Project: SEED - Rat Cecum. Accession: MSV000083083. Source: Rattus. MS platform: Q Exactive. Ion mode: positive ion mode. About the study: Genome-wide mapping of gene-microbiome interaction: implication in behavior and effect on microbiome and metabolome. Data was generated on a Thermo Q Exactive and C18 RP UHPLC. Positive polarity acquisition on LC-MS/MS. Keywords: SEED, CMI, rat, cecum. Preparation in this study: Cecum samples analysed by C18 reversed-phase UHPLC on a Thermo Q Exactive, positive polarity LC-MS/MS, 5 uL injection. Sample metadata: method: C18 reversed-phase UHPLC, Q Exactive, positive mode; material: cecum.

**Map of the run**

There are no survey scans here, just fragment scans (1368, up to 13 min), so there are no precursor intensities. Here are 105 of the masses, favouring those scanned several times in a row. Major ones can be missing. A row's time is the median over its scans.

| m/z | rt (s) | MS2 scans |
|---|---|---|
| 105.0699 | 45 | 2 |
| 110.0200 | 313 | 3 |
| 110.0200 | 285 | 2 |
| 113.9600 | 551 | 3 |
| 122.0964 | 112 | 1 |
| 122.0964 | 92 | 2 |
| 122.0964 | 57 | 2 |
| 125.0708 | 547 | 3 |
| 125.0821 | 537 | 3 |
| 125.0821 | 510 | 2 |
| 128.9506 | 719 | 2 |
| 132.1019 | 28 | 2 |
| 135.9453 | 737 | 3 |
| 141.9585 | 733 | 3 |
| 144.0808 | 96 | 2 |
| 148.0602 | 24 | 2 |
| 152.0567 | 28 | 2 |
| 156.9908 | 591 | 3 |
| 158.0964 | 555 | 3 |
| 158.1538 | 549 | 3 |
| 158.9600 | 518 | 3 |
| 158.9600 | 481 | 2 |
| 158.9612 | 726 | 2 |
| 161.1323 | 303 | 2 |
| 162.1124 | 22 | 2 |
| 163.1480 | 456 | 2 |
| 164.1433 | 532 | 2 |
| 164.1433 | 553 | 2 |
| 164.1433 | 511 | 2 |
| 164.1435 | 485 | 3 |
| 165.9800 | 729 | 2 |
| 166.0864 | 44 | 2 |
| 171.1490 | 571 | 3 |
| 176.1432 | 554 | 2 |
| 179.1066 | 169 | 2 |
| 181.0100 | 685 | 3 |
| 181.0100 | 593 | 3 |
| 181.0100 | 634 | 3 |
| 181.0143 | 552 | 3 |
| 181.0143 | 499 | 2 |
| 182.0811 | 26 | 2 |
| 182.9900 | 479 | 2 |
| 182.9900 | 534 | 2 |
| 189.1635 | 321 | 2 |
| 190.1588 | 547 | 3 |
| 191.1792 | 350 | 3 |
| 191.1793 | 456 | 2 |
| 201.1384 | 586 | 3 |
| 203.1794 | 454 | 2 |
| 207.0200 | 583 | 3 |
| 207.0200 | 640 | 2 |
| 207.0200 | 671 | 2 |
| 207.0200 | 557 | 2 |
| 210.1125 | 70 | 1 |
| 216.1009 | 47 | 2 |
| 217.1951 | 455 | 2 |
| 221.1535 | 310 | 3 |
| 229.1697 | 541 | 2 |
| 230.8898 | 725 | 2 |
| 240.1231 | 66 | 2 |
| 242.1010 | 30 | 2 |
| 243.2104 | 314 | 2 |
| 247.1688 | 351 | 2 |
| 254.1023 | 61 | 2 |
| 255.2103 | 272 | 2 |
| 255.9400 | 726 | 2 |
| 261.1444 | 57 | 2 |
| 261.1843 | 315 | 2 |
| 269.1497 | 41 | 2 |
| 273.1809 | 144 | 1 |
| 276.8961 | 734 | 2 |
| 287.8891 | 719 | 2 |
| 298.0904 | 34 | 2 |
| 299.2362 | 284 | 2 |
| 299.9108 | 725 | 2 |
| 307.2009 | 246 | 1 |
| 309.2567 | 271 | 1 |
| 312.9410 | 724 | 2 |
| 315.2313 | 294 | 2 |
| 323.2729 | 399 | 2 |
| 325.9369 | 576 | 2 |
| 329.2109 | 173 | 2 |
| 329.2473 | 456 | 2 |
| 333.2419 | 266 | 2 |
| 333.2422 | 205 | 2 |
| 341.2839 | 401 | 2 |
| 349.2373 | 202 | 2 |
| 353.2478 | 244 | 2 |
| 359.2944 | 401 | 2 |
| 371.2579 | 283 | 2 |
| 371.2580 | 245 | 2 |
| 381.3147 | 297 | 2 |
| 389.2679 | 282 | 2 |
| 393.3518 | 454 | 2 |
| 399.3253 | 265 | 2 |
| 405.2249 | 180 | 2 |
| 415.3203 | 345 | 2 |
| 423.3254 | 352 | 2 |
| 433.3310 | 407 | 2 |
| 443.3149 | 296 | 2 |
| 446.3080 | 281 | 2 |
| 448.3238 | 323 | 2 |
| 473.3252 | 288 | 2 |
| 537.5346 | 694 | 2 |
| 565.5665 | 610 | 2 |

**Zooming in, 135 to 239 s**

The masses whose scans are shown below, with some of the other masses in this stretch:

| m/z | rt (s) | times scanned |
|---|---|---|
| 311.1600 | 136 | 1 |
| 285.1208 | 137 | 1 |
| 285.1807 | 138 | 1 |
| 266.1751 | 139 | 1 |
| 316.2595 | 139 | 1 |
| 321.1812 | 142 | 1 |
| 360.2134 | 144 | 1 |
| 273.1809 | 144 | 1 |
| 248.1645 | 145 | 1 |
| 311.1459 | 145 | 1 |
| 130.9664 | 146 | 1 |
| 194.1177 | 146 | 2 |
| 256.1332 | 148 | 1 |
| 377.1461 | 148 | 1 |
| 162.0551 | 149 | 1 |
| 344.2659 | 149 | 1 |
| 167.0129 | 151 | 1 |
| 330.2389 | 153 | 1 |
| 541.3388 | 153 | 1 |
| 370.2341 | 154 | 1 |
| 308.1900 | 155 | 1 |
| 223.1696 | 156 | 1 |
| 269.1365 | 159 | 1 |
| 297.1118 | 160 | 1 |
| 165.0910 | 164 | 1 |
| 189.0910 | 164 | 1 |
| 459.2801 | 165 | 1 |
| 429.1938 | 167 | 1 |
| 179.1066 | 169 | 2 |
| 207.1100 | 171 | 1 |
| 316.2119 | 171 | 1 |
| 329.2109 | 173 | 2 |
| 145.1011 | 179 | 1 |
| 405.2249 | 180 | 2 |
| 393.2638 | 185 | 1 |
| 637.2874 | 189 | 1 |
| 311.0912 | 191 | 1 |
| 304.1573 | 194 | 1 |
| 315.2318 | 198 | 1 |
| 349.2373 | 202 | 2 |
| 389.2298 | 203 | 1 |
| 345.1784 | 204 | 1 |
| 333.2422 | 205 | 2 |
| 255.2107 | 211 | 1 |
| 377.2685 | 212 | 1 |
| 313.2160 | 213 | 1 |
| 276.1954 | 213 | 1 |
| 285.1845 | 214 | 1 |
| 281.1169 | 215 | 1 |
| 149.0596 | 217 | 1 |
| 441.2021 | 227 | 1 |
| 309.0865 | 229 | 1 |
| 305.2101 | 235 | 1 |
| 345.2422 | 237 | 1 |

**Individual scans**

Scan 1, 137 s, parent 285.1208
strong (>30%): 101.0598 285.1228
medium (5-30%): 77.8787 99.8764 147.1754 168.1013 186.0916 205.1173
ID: Ion C14H18N2NaO3+, likely [M+Na]+ of C14H18N2O3; structure open. This scan alone may not settle the call. Confidence 0.78.
Fragment ions: 101.0598 C5H9O2+ (loss of C9H9N2NaO); 168.1013 C9H14NO2+ (loss of C5H4NNaO); 186.0916 C12H12NO+ (loss of C2H6NNaO2); 285.1228 C14H18N2NaO3+ (precursor)

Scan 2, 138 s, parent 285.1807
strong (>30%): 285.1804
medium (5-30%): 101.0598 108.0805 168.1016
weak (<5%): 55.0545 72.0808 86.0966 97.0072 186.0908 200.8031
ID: Ion C14H25N2O4+, likely [M+H]+ of C14H24N2O4; structure open. This scan alone may not settle the call. Confidence 0.76.
Fragment ions: 55.0545 C4H7+; 72.0808 C4H10N+; 86.0966 C5H12N+ (loss of C9H13NO4); 101.0598 C5H9O2+ (loss of C9H16N2O2); 108.0805 C7H10N+ (loss of C7H15NO4); 168.1016 C9H14NO2+ (loss of C5H11NO2); 186.0908 C12H12NO+; 285.1804 C14H25N2O4+ (precursor)

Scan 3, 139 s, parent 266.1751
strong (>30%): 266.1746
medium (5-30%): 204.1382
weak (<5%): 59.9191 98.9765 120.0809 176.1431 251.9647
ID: Ion C15H24NO3+, likely [M+H]+ of C15H23NO3; structure open. Confidence 0.71.
Fragment ions: 120.0809 C8H10N+ (loss of C7H14O3); 176.1431 C12H18N+ (loss of C3H6O3); 204.1382 C13H18NO+ (loss of C2H6O2); 266.1746 C15H24NO3+ (precursor)

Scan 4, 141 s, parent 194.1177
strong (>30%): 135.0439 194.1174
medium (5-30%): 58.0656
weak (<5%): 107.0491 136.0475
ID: [M]+ of C11H16NO2; best candidate, uncertain: (4-carboxyphenyl)methyl-trimethylazanium, C[N+](C)(C)Cc1ccc(C(=O)O)cc1. Confidence 0.58.
Structure candidates for C11H16NO2 [M]+, most likely first: 0.58 (4-carboxyphenyl)methyl-trimethylazanium, C[N+](C)(C)Cc1ccc(C(=O)O)cc1; 0.06 (3-carboxyphenyl)methyl-trimethylazanium, C[N+](C)(C)Cc1cccc(C(=O)O)c1; 0.36 not listed
Fragment ions: 58.0656 C3H8N+ (loss of C8H8O2); 135.0439 C8H7O2+ (loss of C3H9N); 194.1174 C11H16NO2+ (precursor)

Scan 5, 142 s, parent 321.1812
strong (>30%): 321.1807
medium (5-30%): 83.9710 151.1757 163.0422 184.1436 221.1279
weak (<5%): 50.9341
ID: Ranked ion formulas (unconfirmed): C17H25N2O4+, score 0.08. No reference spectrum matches.

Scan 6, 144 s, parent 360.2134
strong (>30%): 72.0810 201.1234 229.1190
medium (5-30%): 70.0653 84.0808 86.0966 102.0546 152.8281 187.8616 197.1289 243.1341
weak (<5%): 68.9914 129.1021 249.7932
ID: Ion C16H30N3O6+, likely [M+H]+ of C16H29N3O6; structure open. Confidence 0.95.
Structure candidates for C16H29N3O6 [M+H]+, most likely first: 0.07 Val-Glu-Ile, CCC(C)C(NC(=O)C(CCC(=O)O)NC(=O)C(N)C(C)C)C(=O)O; 0.03 Glu-Val-Ile, CCC(C)C(NC(=O)C(NC(=O)C(N)CCC(=O)O)C(C)C)C(=O)O; 0.90 not listed
Fragment ions: 70.0653 C4H8N+; 72.0810 C4H10N+; 84.0808 C5H10N+; 86.0966 C5H12N+; 102.0546 C4H8NO2+; 129.1021 C6H13N2O+; 197.1289 C10H17N2O2+ (loss of C6H13NO4); 201.1234 C9H17N2O3+ (loss of C7H13NO3); 229.1190 C10H17N2O4+ (loss of C6H13NO2); 243.1341 C11H19N2O4+ (loss of C5H11NO2)

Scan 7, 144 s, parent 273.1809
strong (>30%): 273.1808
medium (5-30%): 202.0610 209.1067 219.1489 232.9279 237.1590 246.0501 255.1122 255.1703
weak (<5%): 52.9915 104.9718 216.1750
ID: Best ion formula, uncertain: C13H25N2O4+. This scan alone may not settle the call.

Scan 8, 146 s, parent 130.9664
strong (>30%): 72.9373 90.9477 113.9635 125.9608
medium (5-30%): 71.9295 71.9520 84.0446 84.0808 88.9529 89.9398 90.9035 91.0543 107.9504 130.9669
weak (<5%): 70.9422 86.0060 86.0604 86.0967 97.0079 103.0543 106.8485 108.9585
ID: Reads as inorganic or metal-containing ion. Confidence 0.80.

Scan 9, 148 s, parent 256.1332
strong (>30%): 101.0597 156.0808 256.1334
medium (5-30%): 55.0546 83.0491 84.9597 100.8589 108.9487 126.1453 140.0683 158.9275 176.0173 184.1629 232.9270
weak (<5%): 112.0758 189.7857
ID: Best ion formula, uncertain: C16H18NO2+. This scan alone may not settle the call. Confidence 0.75.
Fragment ions: 55.0546 C4H7+; 83.0491 C5H7O+ (loss of C11H11NO); 101.0597 C5H9O2+ (loss of C11H9N); 112.0758 C6H10NO+ (loss of C10H8O); 156.0808 C11H10N+ (loss of C5H8O2); 256.1334 C16H18NO2+ (precursor)

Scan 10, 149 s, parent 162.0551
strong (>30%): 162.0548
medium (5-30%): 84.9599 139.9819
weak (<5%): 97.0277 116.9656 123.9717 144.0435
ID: Best ion formula, uncertain: C9H8NO2+. This scan alone may not settle the call.

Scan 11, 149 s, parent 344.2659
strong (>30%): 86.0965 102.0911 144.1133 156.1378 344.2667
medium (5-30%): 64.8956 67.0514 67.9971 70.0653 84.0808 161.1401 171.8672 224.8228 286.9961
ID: Small ions: 161.1401 C6H17N4O+, 156.1378 C9H18NO+, 144.1133 C6H14N3O+, 102.0911 C5H12NO+, 86.0965 C5H12N+, 84.0808 C5H10N+, 70.0653 C4H8N+. Often a marker: 86.0965 (leucine or isoleucine immonium), 70.0653 (proline immonium); isomers are possible. Ranked ion formulas (unconfirmed): C16H34N5O3+, score 0.09. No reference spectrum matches.

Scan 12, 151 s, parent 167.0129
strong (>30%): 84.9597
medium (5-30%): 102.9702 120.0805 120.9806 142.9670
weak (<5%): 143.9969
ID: Reads as calcium adduct ion (CaC5H7N2O2+). Confidence 0.86.

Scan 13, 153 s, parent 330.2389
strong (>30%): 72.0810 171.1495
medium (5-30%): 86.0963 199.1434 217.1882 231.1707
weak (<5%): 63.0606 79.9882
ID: Ion C16H32N3O4+, likely [M+H]+ of C16H31N3O4; structure open. Confidence 0.99.
Structure candidates for C16H31N3O4 [M+H]+, most likely first: 0.29 Val-Val-Leu, CC(C)CC(NC(=O)C(NC(=O)C(N)C(C)C)C(C)C)C(=O)O; 0.18 Val-Val-Ile, CCC(C)C(NC(=O)C(NC(=O)C(N)C(C)C)C(C)C)C(=O)O; 0.53 not listed
Fragment ions: 72.0810 C4H10N+; 86.0963 C5H12N+; 171.1495 C9H19N2O+ (loss of C7H13NO3); 199.1434 C10H19N2O2+ (loss of C6H13NO2); 231.1707 C11H23N2O3+ (loss of C5H9NO)

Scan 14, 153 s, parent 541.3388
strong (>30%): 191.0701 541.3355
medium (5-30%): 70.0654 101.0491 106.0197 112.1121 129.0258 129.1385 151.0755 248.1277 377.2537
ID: Ion C30H45N4O5+, likely [M+H]+ of C30H44N4O5; structure open. This scan alone may not settle the call. Confidence 0.83.
Fragment ions: 70.0654 C4H8N+; 112.1121 C7H14N+; 129.1385 C7H17N2+; 151.0755 C9H11O2+; 191.0701 C11H11O3+; 248.1277 C14H18NO3+; 377.2537 C20H33N4O3+ (loss of C10H12O2); 541.3355 C30H45N4O5+ (precursor)

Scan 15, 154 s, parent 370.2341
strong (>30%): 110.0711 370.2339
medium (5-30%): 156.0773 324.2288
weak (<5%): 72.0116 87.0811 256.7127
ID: Best ion formula, uncertain: C18H32N3O5+. Confidence 0.84. Likely class: Carboxylic acids and derivatives.
Fragment ions: 87.0811 C5H11O+; 110.0711 C5H8N3+; 156.0773 C6H10N3O2+; 324.2288 C17H30N3O3+ (loss of CH2O2); 370.2339 C18H32N3O5+ (precursor)

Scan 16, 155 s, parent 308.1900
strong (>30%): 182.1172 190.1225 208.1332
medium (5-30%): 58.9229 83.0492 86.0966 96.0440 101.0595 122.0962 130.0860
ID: Small ions: 130.0860 C6H12NO2+, 122.0962 C8H12N+, 101.0595 C5H9O2+, 96.0440 C5H6NO+, 86.0966 C5H12N+, 83.0492 C5H7O+. Often a marker: 86.0966 (leucine or isoleucine immonium); isomers are possible. No formula scored well. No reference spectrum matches.

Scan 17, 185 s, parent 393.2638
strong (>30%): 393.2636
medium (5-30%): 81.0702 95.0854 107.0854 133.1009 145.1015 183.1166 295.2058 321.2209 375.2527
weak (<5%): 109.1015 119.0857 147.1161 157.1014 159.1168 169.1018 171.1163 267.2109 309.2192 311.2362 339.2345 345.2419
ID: Best ion formula, uncertain: C23H37O5+. Confidence 0.67.
Fragment ions: 81.0702 C6H9+; 95.0854 C7H11+; 107.0854 C8H11+; 109.1015 C8H13+; 119.0857 C9H11+; 133.1009 C10H13+; 145.1015 C11H13+; 147.1161 C11H15+; 157.1014 C12H13+; 159.1168 C12H15+; 169.1018 C13H13+; 171.1163 C13H15+; 183.1166 C14H15+; 267.2109 C20H27+; 295.2058 C21H27O+; 311.2362 C22H31O+; 321.2209 C23H29O+; 345.2419 C22H33O3+ (loss of CH4O2); 375.2527 C23H35O4+ (loss of H2O); 393.2636 C23H37O5+ (precursor)

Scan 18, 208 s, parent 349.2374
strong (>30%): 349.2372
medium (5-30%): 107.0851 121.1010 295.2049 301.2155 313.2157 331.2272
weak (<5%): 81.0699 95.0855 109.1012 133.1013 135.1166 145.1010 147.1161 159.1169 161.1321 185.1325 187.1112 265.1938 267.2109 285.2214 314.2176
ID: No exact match. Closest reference: aphidicolin, CC1(CO)C(O)CCC2(C)C1CCC1CC3CC12CCC3(O)CO ([M+H-H2O]+ 321.2424), shifted by +27.9949 (+CO). Ion formula C21H33O4+. The link is tentative.
Fragment ions: 81.0699 C6H9+; 95.0855 C7H11+; 107.0851 C8H11+; 109.1012 C8H13+; 121.1010 C9H13+; 133.1013 C10H13+; 135.1166 C10H15+; 145.1010 C11H13+; 147.1161 C11H15+; 159.1169 C12H15+ (loss of C9H18O4); 161.1321 C12H17+ (loss of C9H16O4); 185.1325 C14H17+ (loss of C7H16O4); 187.1112 C13H15O+ (loss of C8H18O3); 267.2109 C20H27+; 285.2214 C20H29O+ (loss of CH2O2 + H2O); 295.2049 C21H27O+ (loss of 3 H2O); 301.2155 C20H29O2+ (loss of CH4O2); 313.2157 C21H29O2+ (loss of 2 H2O); 331.2272 C21H31O3+ (loss of H2O); 349.2372 C21H33O4+ (precursor)

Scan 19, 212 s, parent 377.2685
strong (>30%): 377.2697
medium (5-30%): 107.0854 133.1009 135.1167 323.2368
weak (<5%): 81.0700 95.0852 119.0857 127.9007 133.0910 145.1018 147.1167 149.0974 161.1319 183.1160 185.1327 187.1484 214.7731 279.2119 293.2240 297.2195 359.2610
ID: Ion formula C23H37O4+; adduct and structure open. Confidence 0.96. Likely class: Steroids and steroid derivatives.
Structure candidates for C23H36O4 [M+H]+, most likely first: 0.11 CC(=O)C1(C)CCC2C3CC(C)(O)C4(O)CC(=O)CCC4(C)C3CCC21C; 0.07 CC(=O)C1(O)CCC2(C)C(CCC3C2CCC2(C)C3CCC23OCCO3)C1; 0.07 CC1(C2CCC3C4CCC5CC(O)CCC5(C)C4C(=O)CC32C)OCCO1; 0.04 CC(=O)C1CCC2C3CC=C4CC(C(O)CO)CCC4(C)C3C(O)CC12C; 0.71 not listed
Fragment ions: 81.0700 C6H9+; 95.0852 C7H11+; 107.0854 C8H11+; 119.0857 C9H11+; 133.1009 C10H13+; 135.1167 C10H15+; 145.1018 C11H13+; 147.1167 C11H15+; 161.1319 C12H17+; 183.1160 C14H15+; 185.1327 C14H17+ (loss of C9H20O4); 187.1484 C14H19+ (loss of C9H18O4); 323.2368 C23H31O+ (loss of 3 H2O); 377.2697 C23H37O4+ (precursor)

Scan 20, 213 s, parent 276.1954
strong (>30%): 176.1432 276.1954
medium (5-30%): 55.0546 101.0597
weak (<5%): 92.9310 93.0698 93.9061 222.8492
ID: Ion formula C17H26NO2+; adduct and structure open. Confidence 0.99.
Fragment ions: 55.0546 C4H7+; 93.0698 C7H9+ (loss of C10H17NO2); 101.0597 C5H9O2+ (loss of C12H17N); 176.1432 C12H18N+ (loss of C5H8O2); 276.1954 C17H26NO2+ (precursor)

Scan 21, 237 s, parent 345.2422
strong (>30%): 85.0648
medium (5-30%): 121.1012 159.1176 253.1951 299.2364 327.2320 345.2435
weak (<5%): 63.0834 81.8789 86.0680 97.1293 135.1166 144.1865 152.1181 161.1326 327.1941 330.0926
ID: Ion formula C22H33O3+; adduct and structure open. Confidence 1.00.
Fragment ions: 85.0648 C5H9O+; 121.1012 C9H13+; 159.1176 C12H15+ (loss of C10H18O3); 253.1951 C19H25+ (loss of C3H8O3); 299.2364 C21H31O+ (loss of CH2O2); 327.2320 C22H31O2+ (loss of H2O); 345.2435 C22H33O3+ (precursor)

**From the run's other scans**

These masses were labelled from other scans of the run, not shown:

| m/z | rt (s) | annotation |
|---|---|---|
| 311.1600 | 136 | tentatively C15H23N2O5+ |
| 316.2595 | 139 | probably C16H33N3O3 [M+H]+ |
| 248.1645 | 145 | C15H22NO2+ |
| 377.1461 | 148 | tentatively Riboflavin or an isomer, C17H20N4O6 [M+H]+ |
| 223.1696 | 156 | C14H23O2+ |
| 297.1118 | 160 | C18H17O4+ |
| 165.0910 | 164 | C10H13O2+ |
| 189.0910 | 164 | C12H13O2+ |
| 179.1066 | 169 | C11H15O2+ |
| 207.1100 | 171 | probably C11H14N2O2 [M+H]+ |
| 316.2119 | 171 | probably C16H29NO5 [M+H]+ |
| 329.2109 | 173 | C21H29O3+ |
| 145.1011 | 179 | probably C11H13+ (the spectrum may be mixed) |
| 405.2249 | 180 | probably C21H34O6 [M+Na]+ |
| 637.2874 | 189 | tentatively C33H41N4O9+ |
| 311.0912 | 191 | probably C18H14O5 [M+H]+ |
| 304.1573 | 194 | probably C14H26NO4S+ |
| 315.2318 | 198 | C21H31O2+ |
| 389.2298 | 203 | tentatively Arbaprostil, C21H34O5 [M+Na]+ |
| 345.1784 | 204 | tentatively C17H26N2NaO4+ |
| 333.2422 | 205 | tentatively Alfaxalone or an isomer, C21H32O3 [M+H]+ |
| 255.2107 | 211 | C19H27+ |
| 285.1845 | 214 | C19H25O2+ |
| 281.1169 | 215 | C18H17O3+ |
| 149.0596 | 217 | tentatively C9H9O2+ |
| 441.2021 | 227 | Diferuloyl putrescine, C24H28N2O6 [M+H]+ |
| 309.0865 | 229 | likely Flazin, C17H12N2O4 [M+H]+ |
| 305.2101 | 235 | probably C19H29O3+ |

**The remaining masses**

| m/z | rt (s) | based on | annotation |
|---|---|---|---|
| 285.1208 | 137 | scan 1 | probably C14H18N2O3 [M+Na]+ |
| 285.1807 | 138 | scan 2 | probably C14H24N2O4 [M+H]+ |
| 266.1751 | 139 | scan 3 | probably C15H23NO3 [M+H]+ |
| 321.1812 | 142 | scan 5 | unassigned |
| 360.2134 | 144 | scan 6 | probably C16H29N3O6 [M+H]+ |
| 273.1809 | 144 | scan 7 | tentatively C13H25N2O4+ |
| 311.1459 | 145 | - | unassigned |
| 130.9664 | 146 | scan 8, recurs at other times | probably an inorganic or metal-containing ion (perhaps background, or a peak's tail) |
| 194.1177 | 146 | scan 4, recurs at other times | tentatively (4-carboxyphenyl)methyl-trimethylazanium, C11H16NO2 [M]+, usually a lab contaminant (perhaps background, or a peak's tail) |
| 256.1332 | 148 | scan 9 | tentatively C16H18NO2+ |
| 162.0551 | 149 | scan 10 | tentatively C9H8NO2+ |
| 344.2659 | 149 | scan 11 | unassigned |
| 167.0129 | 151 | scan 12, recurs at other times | probably a calcium adduct ion (perhaps background, or a peak's tail) |
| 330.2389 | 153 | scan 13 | probably C16H31N3O4 [M+H]+ |
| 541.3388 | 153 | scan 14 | probably C30H44N4O5 [M+H]+ |
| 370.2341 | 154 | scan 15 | tentatively C18H32N3O5+ |
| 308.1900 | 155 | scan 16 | unassigned |
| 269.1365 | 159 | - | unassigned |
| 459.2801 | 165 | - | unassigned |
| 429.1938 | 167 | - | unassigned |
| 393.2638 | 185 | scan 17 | tentatively C23H37O5+ |
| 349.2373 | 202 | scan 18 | C21H33O4+ |
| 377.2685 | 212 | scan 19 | C23H37O4+ |
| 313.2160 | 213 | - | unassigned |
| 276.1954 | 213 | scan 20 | C17H26NO2+ |
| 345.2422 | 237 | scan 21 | C22H33O3+ |